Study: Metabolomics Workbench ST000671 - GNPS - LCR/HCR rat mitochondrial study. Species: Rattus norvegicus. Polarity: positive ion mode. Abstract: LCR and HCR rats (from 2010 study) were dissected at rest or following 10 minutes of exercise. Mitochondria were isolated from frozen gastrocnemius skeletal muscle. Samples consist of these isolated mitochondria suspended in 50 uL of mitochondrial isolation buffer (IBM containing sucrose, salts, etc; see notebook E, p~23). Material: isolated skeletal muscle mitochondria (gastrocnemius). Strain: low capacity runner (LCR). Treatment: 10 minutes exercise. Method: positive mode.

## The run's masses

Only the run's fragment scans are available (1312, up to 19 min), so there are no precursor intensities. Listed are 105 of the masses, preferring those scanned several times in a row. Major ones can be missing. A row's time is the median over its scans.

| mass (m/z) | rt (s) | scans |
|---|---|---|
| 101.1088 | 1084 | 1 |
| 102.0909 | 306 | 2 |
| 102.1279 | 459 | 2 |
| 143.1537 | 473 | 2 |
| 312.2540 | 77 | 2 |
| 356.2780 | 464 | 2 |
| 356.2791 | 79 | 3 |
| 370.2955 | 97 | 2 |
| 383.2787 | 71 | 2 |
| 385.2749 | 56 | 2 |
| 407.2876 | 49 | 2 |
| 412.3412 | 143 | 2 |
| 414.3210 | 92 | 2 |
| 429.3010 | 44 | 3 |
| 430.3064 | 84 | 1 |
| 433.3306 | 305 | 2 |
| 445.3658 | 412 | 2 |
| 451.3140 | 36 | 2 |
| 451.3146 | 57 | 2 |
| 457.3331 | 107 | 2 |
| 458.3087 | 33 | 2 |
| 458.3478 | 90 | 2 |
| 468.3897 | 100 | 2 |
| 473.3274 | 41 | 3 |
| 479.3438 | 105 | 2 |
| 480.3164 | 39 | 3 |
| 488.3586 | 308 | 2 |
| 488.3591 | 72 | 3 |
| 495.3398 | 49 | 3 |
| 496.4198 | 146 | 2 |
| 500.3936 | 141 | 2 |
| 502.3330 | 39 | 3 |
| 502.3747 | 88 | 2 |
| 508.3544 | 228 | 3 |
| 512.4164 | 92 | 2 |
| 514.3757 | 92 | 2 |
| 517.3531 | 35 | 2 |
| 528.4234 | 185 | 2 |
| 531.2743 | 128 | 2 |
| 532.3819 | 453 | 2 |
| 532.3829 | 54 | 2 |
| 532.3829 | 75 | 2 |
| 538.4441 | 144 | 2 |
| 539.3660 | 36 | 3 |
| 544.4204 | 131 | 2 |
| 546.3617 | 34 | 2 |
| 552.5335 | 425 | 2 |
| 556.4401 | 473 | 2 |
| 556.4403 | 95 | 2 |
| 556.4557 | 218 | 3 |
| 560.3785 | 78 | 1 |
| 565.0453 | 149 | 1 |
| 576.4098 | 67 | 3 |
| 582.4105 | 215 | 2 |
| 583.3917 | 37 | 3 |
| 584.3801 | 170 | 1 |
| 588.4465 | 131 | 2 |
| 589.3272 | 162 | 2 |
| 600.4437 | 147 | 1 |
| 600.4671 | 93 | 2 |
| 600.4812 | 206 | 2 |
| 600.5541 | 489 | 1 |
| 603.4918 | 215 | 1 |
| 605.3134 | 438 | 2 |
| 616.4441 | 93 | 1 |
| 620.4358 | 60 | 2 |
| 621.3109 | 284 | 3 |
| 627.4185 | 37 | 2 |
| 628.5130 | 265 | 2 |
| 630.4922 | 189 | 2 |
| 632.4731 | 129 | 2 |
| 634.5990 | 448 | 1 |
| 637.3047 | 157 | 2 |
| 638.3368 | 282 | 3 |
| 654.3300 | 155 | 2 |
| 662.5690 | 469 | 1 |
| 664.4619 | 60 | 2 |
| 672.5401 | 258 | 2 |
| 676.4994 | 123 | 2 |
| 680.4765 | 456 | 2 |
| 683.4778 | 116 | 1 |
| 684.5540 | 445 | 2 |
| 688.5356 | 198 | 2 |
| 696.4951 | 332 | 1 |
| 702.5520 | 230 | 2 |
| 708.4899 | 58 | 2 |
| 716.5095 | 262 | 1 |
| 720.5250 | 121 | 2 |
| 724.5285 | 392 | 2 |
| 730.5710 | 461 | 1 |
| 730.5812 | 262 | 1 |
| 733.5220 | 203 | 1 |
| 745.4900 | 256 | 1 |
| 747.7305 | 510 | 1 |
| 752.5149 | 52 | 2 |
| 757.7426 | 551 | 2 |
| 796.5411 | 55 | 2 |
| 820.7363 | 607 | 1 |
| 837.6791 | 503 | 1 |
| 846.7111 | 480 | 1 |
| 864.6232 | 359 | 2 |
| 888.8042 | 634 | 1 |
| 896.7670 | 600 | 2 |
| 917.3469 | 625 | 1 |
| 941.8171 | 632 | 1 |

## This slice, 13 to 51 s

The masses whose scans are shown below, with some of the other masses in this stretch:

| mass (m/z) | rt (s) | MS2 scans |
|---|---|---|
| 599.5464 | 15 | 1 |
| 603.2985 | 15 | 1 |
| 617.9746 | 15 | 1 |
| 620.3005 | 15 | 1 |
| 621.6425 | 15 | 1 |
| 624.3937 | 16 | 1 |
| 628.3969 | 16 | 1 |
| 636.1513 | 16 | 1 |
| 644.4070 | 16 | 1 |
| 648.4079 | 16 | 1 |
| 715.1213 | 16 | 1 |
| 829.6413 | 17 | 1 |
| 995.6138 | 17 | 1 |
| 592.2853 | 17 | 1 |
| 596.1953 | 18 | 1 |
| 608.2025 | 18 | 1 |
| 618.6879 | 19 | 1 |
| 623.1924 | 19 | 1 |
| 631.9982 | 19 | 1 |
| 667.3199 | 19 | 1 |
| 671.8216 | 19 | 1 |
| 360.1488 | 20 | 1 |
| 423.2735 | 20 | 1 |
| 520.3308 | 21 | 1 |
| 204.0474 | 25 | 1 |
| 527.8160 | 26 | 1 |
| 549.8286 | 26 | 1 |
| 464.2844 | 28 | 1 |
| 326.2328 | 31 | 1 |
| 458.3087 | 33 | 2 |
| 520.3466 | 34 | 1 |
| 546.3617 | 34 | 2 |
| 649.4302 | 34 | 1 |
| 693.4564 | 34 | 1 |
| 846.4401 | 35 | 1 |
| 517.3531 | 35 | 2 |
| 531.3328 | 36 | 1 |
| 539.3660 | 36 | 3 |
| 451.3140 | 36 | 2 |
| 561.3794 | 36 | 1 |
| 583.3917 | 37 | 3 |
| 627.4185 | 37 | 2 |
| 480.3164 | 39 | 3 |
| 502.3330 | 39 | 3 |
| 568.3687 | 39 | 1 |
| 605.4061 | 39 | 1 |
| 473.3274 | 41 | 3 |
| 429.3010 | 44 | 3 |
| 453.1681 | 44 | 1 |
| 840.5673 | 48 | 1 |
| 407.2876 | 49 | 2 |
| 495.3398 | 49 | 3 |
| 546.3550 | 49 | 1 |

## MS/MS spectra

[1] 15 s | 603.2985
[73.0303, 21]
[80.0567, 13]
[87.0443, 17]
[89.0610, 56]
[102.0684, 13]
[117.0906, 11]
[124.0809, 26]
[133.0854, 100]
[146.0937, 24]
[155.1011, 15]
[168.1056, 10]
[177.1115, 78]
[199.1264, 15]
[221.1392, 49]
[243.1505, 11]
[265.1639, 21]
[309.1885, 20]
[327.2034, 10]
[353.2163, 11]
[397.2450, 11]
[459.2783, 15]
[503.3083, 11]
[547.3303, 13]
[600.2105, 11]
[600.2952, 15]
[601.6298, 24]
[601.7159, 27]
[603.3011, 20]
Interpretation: Small ions: 87.0443 C4H7O2+. No formula scored well. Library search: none.

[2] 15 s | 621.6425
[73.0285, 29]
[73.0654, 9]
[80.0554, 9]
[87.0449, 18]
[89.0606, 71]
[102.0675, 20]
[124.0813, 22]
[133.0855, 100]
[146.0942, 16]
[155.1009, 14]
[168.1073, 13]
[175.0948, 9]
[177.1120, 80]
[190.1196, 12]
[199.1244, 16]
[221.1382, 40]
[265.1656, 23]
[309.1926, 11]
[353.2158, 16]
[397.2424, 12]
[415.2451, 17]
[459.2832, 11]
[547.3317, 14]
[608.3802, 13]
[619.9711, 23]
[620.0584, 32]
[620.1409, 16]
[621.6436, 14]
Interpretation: Small ions: 89.0606 C4H9O2+, 87.0449 C4H7O2+, 73.0654 C4H9O+, 73.0285 C3H5O2+. Commonly read as 89.0606 (polyethylene glycol unit), though other structures fit. No formula scored well. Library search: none.

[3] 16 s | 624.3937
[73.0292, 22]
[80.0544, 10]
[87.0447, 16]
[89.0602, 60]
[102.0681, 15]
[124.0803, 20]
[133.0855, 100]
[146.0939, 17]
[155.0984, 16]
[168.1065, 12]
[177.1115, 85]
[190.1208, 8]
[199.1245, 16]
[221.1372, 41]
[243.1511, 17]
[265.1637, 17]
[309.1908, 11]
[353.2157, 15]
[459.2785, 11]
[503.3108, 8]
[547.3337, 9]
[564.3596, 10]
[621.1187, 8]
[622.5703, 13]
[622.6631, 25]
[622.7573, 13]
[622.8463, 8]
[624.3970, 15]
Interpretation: Small ions: 89.0602 C4H9O2+, 87.0447 C4H7O2+, 73.0292 C3H5O2+. Commonly read as 89.0602 (polyethylene glycol unit), though other structures fit. No formula scored well. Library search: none.

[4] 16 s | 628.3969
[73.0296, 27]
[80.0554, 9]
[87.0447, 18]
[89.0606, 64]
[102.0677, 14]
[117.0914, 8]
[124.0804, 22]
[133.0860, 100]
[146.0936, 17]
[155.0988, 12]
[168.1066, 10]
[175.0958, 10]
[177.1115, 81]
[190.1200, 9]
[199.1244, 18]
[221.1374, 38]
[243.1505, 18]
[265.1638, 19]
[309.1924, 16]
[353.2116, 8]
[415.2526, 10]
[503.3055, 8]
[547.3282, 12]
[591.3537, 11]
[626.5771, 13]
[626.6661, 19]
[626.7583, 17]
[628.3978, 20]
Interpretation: Tentative composition C29H54N7O8+. The call may need more than this one scan.
Peak formulas, by exact mass:
- 628.3978 = C29H54N7O8+ (precursor)
- 547.3282 = C27H43N6O6+
- 503.3055 = C23H43N4O8+ loss of C6H11N3
- 243.1505 = C15H19N2O+
- 199.1244 = C13H15N2+
- 175.0958 = C8H15O4+
- 117.0914 = C6H13O2+
- 87.0447 = C4H7O2+
- 73.0296 = C3H5O2+

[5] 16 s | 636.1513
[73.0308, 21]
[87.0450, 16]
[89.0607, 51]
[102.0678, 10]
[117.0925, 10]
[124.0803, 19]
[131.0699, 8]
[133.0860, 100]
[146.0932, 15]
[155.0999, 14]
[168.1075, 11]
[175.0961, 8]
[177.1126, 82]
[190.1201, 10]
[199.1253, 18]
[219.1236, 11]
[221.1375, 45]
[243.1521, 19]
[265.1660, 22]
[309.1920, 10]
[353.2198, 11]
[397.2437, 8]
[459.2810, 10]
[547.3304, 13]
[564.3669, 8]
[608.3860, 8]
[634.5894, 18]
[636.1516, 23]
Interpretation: Small ions: 89.0607 C4H9O2+, 87.0450 C4H7O2+. Commonly read as 89.0607 (polyethylene glycol unit), though other structures fit. No formula scored well. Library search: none.

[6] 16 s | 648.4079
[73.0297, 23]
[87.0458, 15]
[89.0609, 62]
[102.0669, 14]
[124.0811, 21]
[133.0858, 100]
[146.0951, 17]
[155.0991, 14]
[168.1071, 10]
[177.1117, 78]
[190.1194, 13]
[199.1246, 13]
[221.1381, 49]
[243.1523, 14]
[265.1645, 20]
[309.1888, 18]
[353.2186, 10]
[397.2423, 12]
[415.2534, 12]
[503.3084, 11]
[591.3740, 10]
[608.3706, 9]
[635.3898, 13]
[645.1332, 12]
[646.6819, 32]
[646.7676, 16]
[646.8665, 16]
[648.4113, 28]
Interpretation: Small ions: 89.0609 C4H9O2+. Commonly read as 89.0609 (polyethylene glycol unit), though other structures fit. No formula scored well. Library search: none.

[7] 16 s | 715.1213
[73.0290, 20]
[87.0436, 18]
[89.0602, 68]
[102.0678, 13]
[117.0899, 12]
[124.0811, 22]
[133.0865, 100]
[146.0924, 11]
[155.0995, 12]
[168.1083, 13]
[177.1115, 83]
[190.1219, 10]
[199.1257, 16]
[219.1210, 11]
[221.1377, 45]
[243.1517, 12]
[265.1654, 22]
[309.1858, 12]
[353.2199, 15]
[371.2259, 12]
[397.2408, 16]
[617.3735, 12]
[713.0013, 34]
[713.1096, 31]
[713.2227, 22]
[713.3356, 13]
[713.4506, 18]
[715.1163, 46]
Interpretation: Small ions: 89.0602 C4H9O2+, 87.0436 C4H7O2+, 73.0290 C3H5O2+. Commonly read as 89.0602 (polyethylene glycol unit), though other structures fit. No formula scored well. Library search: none.

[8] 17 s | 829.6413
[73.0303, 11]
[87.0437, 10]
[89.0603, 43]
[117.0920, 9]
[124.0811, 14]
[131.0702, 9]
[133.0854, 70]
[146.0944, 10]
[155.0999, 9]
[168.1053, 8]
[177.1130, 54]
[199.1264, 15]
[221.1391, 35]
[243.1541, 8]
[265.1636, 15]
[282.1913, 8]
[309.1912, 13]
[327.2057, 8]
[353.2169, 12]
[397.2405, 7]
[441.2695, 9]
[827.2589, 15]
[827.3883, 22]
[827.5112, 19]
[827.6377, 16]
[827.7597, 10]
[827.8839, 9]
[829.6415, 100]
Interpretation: Small ions: 117.0920 C6H13O2+, 89.0603 C4H9O2+, 87.0437 C4H7O2+. Commonly read as 89.0603 (polyethylene glycol unit), though other structures fit. No formula scored well. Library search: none.

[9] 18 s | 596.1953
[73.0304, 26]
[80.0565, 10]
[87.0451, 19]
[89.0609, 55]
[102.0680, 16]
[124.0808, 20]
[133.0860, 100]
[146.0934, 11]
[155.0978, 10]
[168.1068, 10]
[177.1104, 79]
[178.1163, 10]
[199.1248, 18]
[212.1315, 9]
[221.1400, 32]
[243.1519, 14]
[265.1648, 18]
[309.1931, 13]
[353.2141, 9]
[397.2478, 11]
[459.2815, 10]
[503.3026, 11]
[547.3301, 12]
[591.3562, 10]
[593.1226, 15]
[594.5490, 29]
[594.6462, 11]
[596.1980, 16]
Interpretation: Small ions: 89.0609 C4H9O2+, 87.0451 C4H7O2+. Commonly read as 89.0609 (polyethylene glycol unit), though other structures fit. No formula scored well. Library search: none.

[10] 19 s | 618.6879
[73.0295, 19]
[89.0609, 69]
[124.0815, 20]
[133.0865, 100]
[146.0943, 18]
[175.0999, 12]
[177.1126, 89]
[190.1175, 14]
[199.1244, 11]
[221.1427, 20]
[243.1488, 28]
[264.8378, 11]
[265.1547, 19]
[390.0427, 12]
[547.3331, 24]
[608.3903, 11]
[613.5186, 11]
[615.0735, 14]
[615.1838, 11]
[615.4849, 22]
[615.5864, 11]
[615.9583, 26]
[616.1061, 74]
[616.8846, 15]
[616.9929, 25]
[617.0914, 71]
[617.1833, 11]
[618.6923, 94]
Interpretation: Small ions: 133.0865 C6H13O3+, 89.0609 C4H9O2+, 73.0295 C3H5O2+. Commonly read as 133.0865 (polyethylene glycol unit), 89.0609 (polyethylene glycol unit), though other structures fit. No formula scored well. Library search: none.

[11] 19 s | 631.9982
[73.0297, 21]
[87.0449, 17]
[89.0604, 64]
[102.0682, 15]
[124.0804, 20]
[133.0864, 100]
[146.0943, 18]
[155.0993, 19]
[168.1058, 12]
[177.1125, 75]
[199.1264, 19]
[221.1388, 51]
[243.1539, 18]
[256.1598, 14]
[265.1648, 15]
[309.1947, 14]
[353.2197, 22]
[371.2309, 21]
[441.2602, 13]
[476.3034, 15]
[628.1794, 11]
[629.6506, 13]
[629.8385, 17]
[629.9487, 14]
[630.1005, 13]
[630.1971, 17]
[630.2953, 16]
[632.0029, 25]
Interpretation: Small ions: 89.0604 C4H9O2+, 87.0449 C4H7O2+. Commonly read as 89.0604 (polyethylene glycol unit), though other structures fit. No formula scored well. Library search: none.

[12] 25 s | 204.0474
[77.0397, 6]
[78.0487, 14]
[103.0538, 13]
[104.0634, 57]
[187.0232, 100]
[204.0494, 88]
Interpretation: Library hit: 4-(2-Aminoethyl)benzenesulfonyl fluoride; C8H10FNO2S; [M+H]+; O=S(=O)(F)c1ccc(CCN)cc1. Belongs to Benzenoids > Benzene and substituted derivatives.
Peak formulas, by exact mass:
- 204.0494 = C8H11FNO2S+ (precursor)
- 187.0232 = C8H8FO2S+ loss of NH3
- 103.0538 = C8H7+

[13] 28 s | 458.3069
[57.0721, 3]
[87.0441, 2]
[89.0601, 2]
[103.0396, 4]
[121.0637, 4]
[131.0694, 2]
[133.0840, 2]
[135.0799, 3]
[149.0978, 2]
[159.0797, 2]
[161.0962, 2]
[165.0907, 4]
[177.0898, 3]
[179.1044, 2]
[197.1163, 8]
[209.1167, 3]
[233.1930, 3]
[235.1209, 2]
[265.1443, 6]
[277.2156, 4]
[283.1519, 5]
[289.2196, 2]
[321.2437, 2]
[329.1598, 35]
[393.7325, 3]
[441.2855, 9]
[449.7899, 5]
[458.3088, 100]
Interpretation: Ion C24H44NO7+, likely [M+NH4]+ of C24H40O7; structure open. Likely class: Benzene and substituted derivatives.
Peak formulas, by exact mass:
- 458.3088 = C24H44NO7+ (precursor)
- 441.2855 = C24H41O7+ loss of NH3
- 329.1598 = C16H25O7+ loss of C8H19N
- 321.2437 = C20H33O3+ loss of C4H11NO4
- 277.2156 = C18H29O2+ loss of C6H15NO5
- 209.1167 = C12H17O3+
- 197.1163 = C11H17O3+
- 165.0907 = C10H13O2+
- 161.0962 = C11H13O+
- 159.0797 = C11H11O+
- 135.0799 = C9H11O+
- 131.0694 = C6H11O3+
- 103.0396 = C4H7O3+
- 87.0441 = C4H7O2+
Possible structures for C24H40O7 [M+NH4]+ (probability):
- CC(C)(C)CC(C)(C)c1ccc(OCCOCCOCCOCCOCC(=O)O)cc1 (in silico) (0.19)
- CCCCCC(C)(C)c1ccc(OCCOCCOCCOCCOCC(=O)O)cc1 (0.10)
- something else (0.71)

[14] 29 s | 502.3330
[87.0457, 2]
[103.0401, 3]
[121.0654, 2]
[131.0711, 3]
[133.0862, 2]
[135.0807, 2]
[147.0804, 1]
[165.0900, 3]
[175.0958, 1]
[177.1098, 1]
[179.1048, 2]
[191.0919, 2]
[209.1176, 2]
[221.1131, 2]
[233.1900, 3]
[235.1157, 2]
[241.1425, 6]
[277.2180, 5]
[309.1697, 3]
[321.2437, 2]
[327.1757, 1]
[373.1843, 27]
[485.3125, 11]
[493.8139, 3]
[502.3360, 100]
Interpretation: Tentatively CC(C)(C)CC(C)(C)c1ccc(OCCOCCOCCOCCOCCOCC(=O)O)cc1 (C26H44O8, [M+NH4]+). Likely class: Benzene and substituted derivatives.
Peak formulas, by exact mass:
- 502.3360 = C26H48NO8+ (precursor)
- 485.3125 = C26H45O8+ loss of NH3
- 373.1843 = C18H29O8+ loss of C8H19N
- 321.2437 = C20H33O3+ loss of C6H15NO5
- 277.2180 = C18H29O2+
- 241.1425 = C13H21O4+
- 233.1900 = C16H25O+
- 209.1176 = C12H17O3+
- 191.0919 = C8H15O5+
- 175.0958 = C8H15O4+
- 165.0900 = C10H13O2+
- 147.0804 = C10H11O+
- 135.0807 = C9H11O+
- 133.0862 = C6H13O3+
- 131.0711 = C6H11O3+
- 121.0654 = C8H9O+
- 103.0401 = C4H7O3+
Possible structures for C26H44O8 [M+NH4]+ (probability):
- CC(C)(C)CC(C)(C)c1ccc(OCCOCCOCCOCCOCCOCC(=O)O)cc1 (0.56)
- CCCCCCCCc1ccc(OCCOCCOCCOCCOCCOCC(=O)O)cc1 (0.09)
- CCCCCC(C)(C)c1ccc(OCCOCCOCCOCCOCCOCC(=O)O)cc1 (0.08)
- something else (0.27)

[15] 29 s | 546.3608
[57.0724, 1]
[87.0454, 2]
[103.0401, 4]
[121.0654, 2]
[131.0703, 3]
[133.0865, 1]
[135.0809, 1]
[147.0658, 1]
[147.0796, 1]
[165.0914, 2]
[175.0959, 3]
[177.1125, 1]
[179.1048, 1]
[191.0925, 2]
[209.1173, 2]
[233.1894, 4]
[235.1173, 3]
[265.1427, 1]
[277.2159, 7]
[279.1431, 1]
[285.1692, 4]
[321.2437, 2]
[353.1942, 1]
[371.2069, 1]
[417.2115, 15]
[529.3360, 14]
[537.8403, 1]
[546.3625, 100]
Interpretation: Ion C28H52NO9+, likely [M+NH4]+ of C28H48O9; structure open.
Peak formulas, by exact mass:
- 546.3625 = C28H52NO9+ (precursor)
- 529.3360 = C28H49O9+ loss of NH3
- 417.2115 = C20H33O9+ loss of C8H19N
- 371.2069 = C19H31O7+ loss of C9H21NO2
- 321.2437 = C20H33O3+
- 285.1692 = C15H25O5+
- 279.1431 = C12H23O7+
- 277.2159 = C18H29O2+
- 265.1427 = C15H21O4+
- 235.1173 = C10H19O6+
- 233.1894 = C16H25O+
- 209.1173 = C12H17O3+
- 191.0925 = C8H15O5+
- 177.1125 = C8H17O4+
- 175.0959 = C8H15O4+
- 165.0914 = C10H13O2+
- 147.0796 = C10H11O+
- 147.0658 = C6H11O4+
- 135.0809 = C9H11O+
- 133.0865 = C6H13O3+
- 131.0703 = C6H11O3+
- 121.0654 = C8H9O+
- 103.0401 = C4H7O3+
Possible structures for C28H48O9 [M+NH4]+ (probability):
- CC(C)(C)CC(C)(C)c1ccc(OCCOCCOCCOCCOCCOCCOCC(=O)O)cc1 (in silico) (0.19)
- CCCCCCCCc1ccc(OCCOCCOCCOCCOCCOCCOCC(=O)O)cc1 (0.10)
- something else (0.71)

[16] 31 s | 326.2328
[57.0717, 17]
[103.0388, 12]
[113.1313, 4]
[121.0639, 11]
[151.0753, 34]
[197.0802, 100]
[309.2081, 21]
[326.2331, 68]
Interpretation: Composition C18H32NO4+; not identified further.
Peak formulas, by exact mass:
- 326.2331 = C18H32NO4+ (precursor)
- 309.2081 = C18H29O4+ loss of NH3
- 197.0802 = C10H13O4+ loss of C8H19N
- 151.0753 = C9H11O2+ loss of C9H21NO2
- 121.0639 = C8H9O+
- 103.0388 = C4H7O3+

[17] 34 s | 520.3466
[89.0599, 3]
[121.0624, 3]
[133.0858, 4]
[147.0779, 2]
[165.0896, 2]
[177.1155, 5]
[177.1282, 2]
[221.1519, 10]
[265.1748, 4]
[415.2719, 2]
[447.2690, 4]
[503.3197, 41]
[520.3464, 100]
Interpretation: Ion C26H50NO9+, likely [M+NH4]+ of C26H46O9; structure open. Likely class: Benzene and substituted derivatives.
Peak formulas, by exact mass:
- 520.3464 = C26H50NO9+ (precursor)
- 503.3197 = C26H47O9+ loss of NH3
- 177.1282 = C12H17O+
- 177.1155 = C11H15NO+•
- 133.0858 = C6H13O3+
- 89.0599 = C4H9O2+
Possible structures for C26H46O9 [M+NH4]+ (probability):
- CC(C)(C)c1ccc(OCCOCCOCCOCCOCCOCCOCCOCCO)cc1 (in silico) (0.22)
- something else (0.78)

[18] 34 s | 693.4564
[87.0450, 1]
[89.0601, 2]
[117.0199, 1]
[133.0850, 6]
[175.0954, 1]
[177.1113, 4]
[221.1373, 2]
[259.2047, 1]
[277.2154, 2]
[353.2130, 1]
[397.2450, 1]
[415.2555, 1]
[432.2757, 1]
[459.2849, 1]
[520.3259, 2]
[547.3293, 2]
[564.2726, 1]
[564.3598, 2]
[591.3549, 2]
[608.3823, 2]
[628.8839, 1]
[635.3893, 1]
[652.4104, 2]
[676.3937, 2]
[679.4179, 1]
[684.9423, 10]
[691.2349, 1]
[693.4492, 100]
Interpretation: Small ions: 89.0601 C4H9O2+, 87.0450 C4H7O2+. Commonly read as 89.0601 (polyethylene glycol unit), though other structures fit. No formula scored well. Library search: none.

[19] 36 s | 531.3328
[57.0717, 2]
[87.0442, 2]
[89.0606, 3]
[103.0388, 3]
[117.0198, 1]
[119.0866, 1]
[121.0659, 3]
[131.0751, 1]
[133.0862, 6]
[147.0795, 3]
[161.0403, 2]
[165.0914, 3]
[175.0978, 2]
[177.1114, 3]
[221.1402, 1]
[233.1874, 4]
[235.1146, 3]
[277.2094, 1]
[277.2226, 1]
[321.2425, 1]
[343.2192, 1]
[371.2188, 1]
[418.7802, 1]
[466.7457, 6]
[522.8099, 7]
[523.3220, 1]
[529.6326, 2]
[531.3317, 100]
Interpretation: Small ions: 121.0659 C8H9O+, 119.0866 C9H11+, 103.0388 C4H7O3+, 89.0606 C4H9O2+, 87.0442 C4H7O2+. Commonly read as 89.0606 (polyethylene glycol unit), though other structures fit. No formula scored well. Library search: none.

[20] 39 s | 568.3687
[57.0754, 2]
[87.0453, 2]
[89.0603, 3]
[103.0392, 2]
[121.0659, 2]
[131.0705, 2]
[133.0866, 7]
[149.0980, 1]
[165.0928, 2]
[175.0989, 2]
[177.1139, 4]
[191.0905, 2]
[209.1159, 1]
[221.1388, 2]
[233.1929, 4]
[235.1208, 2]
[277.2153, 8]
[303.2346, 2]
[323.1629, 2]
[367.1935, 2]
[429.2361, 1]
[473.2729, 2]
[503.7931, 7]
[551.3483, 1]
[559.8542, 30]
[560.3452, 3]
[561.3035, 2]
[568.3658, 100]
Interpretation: Small ions: 133.0866 C6H13O3+, 121.0659 C8H9O+, 103.0392 C4H7O3+, 89.0603 C4H9O2+, 87.0453 C4H7O2+. Commonly read as 133.0866 (polyethylene glycol unit), though other structures fit. No formula scored well. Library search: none.

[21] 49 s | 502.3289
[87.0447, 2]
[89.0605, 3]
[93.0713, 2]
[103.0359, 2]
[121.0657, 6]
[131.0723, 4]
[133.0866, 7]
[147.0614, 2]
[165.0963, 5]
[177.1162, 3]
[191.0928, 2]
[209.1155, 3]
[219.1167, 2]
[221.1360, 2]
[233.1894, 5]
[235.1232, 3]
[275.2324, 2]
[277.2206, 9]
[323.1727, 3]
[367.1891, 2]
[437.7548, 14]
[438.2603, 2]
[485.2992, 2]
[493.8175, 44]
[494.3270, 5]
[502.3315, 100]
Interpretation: Small ions: 133.0866 C6H13O3+, 121.0657 C8H9O+, 89.0605 C4H9O2+, 87.0447 C4H7O2+. Commonly read as 133.0866 (polyethylene glycol unit), though other structures fit. No formula scored well. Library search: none.

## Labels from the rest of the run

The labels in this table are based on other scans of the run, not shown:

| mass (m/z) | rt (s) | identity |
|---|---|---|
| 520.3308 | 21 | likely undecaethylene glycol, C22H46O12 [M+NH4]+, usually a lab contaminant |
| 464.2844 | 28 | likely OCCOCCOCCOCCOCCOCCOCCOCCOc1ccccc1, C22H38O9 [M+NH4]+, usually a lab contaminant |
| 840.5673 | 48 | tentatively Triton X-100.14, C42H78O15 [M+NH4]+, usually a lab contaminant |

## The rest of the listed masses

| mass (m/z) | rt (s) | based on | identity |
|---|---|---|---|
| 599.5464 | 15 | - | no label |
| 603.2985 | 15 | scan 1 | no label |
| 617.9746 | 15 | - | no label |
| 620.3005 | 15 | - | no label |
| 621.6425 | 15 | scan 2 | no label |
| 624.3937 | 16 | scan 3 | no label |
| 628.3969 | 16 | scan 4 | tentatively C29H54N7O8+ |
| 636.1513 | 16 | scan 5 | no label |
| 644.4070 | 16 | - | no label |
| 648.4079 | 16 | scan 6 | no label |
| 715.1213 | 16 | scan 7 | no label |
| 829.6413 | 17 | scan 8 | no label |
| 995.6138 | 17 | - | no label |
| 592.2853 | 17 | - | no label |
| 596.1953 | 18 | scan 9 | no label |
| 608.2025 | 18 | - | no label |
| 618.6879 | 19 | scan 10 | no label |
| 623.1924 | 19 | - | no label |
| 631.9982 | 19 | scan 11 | no label |
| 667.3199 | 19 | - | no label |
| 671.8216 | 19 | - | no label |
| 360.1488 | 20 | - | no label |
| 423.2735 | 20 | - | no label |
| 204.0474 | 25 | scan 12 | putatively 4-(2-Aminoethyl)benzenesulfonyl fluoride, C8H10FNO2S [M+H]+, usually a lab contaminant |
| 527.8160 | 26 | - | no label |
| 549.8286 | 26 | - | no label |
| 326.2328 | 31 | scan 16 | C18H32NO4+, in a PEG-type series, so probably a contaminant |
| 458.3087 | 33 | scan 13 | probably C24H40O7 [M+NH4]+, in a PEG-type series, so probably a contaminant |
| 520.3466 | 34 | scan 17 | probably C26H46O9 [M+NH4]+ |
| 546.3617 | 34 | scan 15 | probably C28H48O9 [M+NH4]+, in a PEG-type series, so probably a contaminant |
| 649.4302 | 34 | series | likely an ethoxylated polymer, in a series with steps of C2H4O |
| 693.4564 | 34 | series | likely an ethoxylated polymer, in a series with steps of C2H4O |
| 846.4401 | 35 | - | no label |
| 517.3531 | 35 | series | likely an ethoxylated polymer, in a series with steps of C2H4O |
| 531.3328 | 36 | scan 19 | no label |
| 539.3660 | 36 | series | likely an ethoxylated polymer, in a series with steps of C2H4O |
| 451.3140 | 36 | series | likely an ethoxylated polymer, in a series with steps of C2H4O |
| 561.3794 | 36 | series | likely an ethoxylated polymer, in a series with steps of C2H4O |
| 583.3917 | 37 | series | likely an ethoxylated polymer, in a series with steps of C2H4O |
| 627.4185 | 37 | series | likely an ethoxylated polymer, in a series with steps of C2H4O |
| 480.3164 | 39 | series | likely an ethoxylated polymer, in a series with steps of C2H4O |
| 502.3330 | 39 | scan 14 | tentatively CC(C)(C)CC(C)(C)c1ccc(OCCOCCOCCOCCOCCOCC(=O)O)cc1, C26H44O8 [M+NH4]+, usually a lab contaminant |
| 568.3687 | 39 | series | likely an ethoxylated polymer, in a series with steps of C2H4O |
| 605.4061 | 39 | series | likely an ethoxylated polymer, in a series with steps of C2H4O |
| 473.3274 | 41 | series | likely an ethoxylated polymer, in a series with steps of C2H4O |
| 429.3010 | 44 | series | likely an ethoxylated polymer, in a series with steps of C2H4O |
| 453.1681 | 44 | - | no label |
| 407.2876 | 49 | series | likely an ethoxylated polymer, in a series with steps of C2H4O |
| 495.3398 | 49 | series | likely an ethoxylated polymer, in a series with steps of C2H4O |
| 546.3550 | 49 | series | likely an ethoxylated polymer, in a series with steps of C2H4O |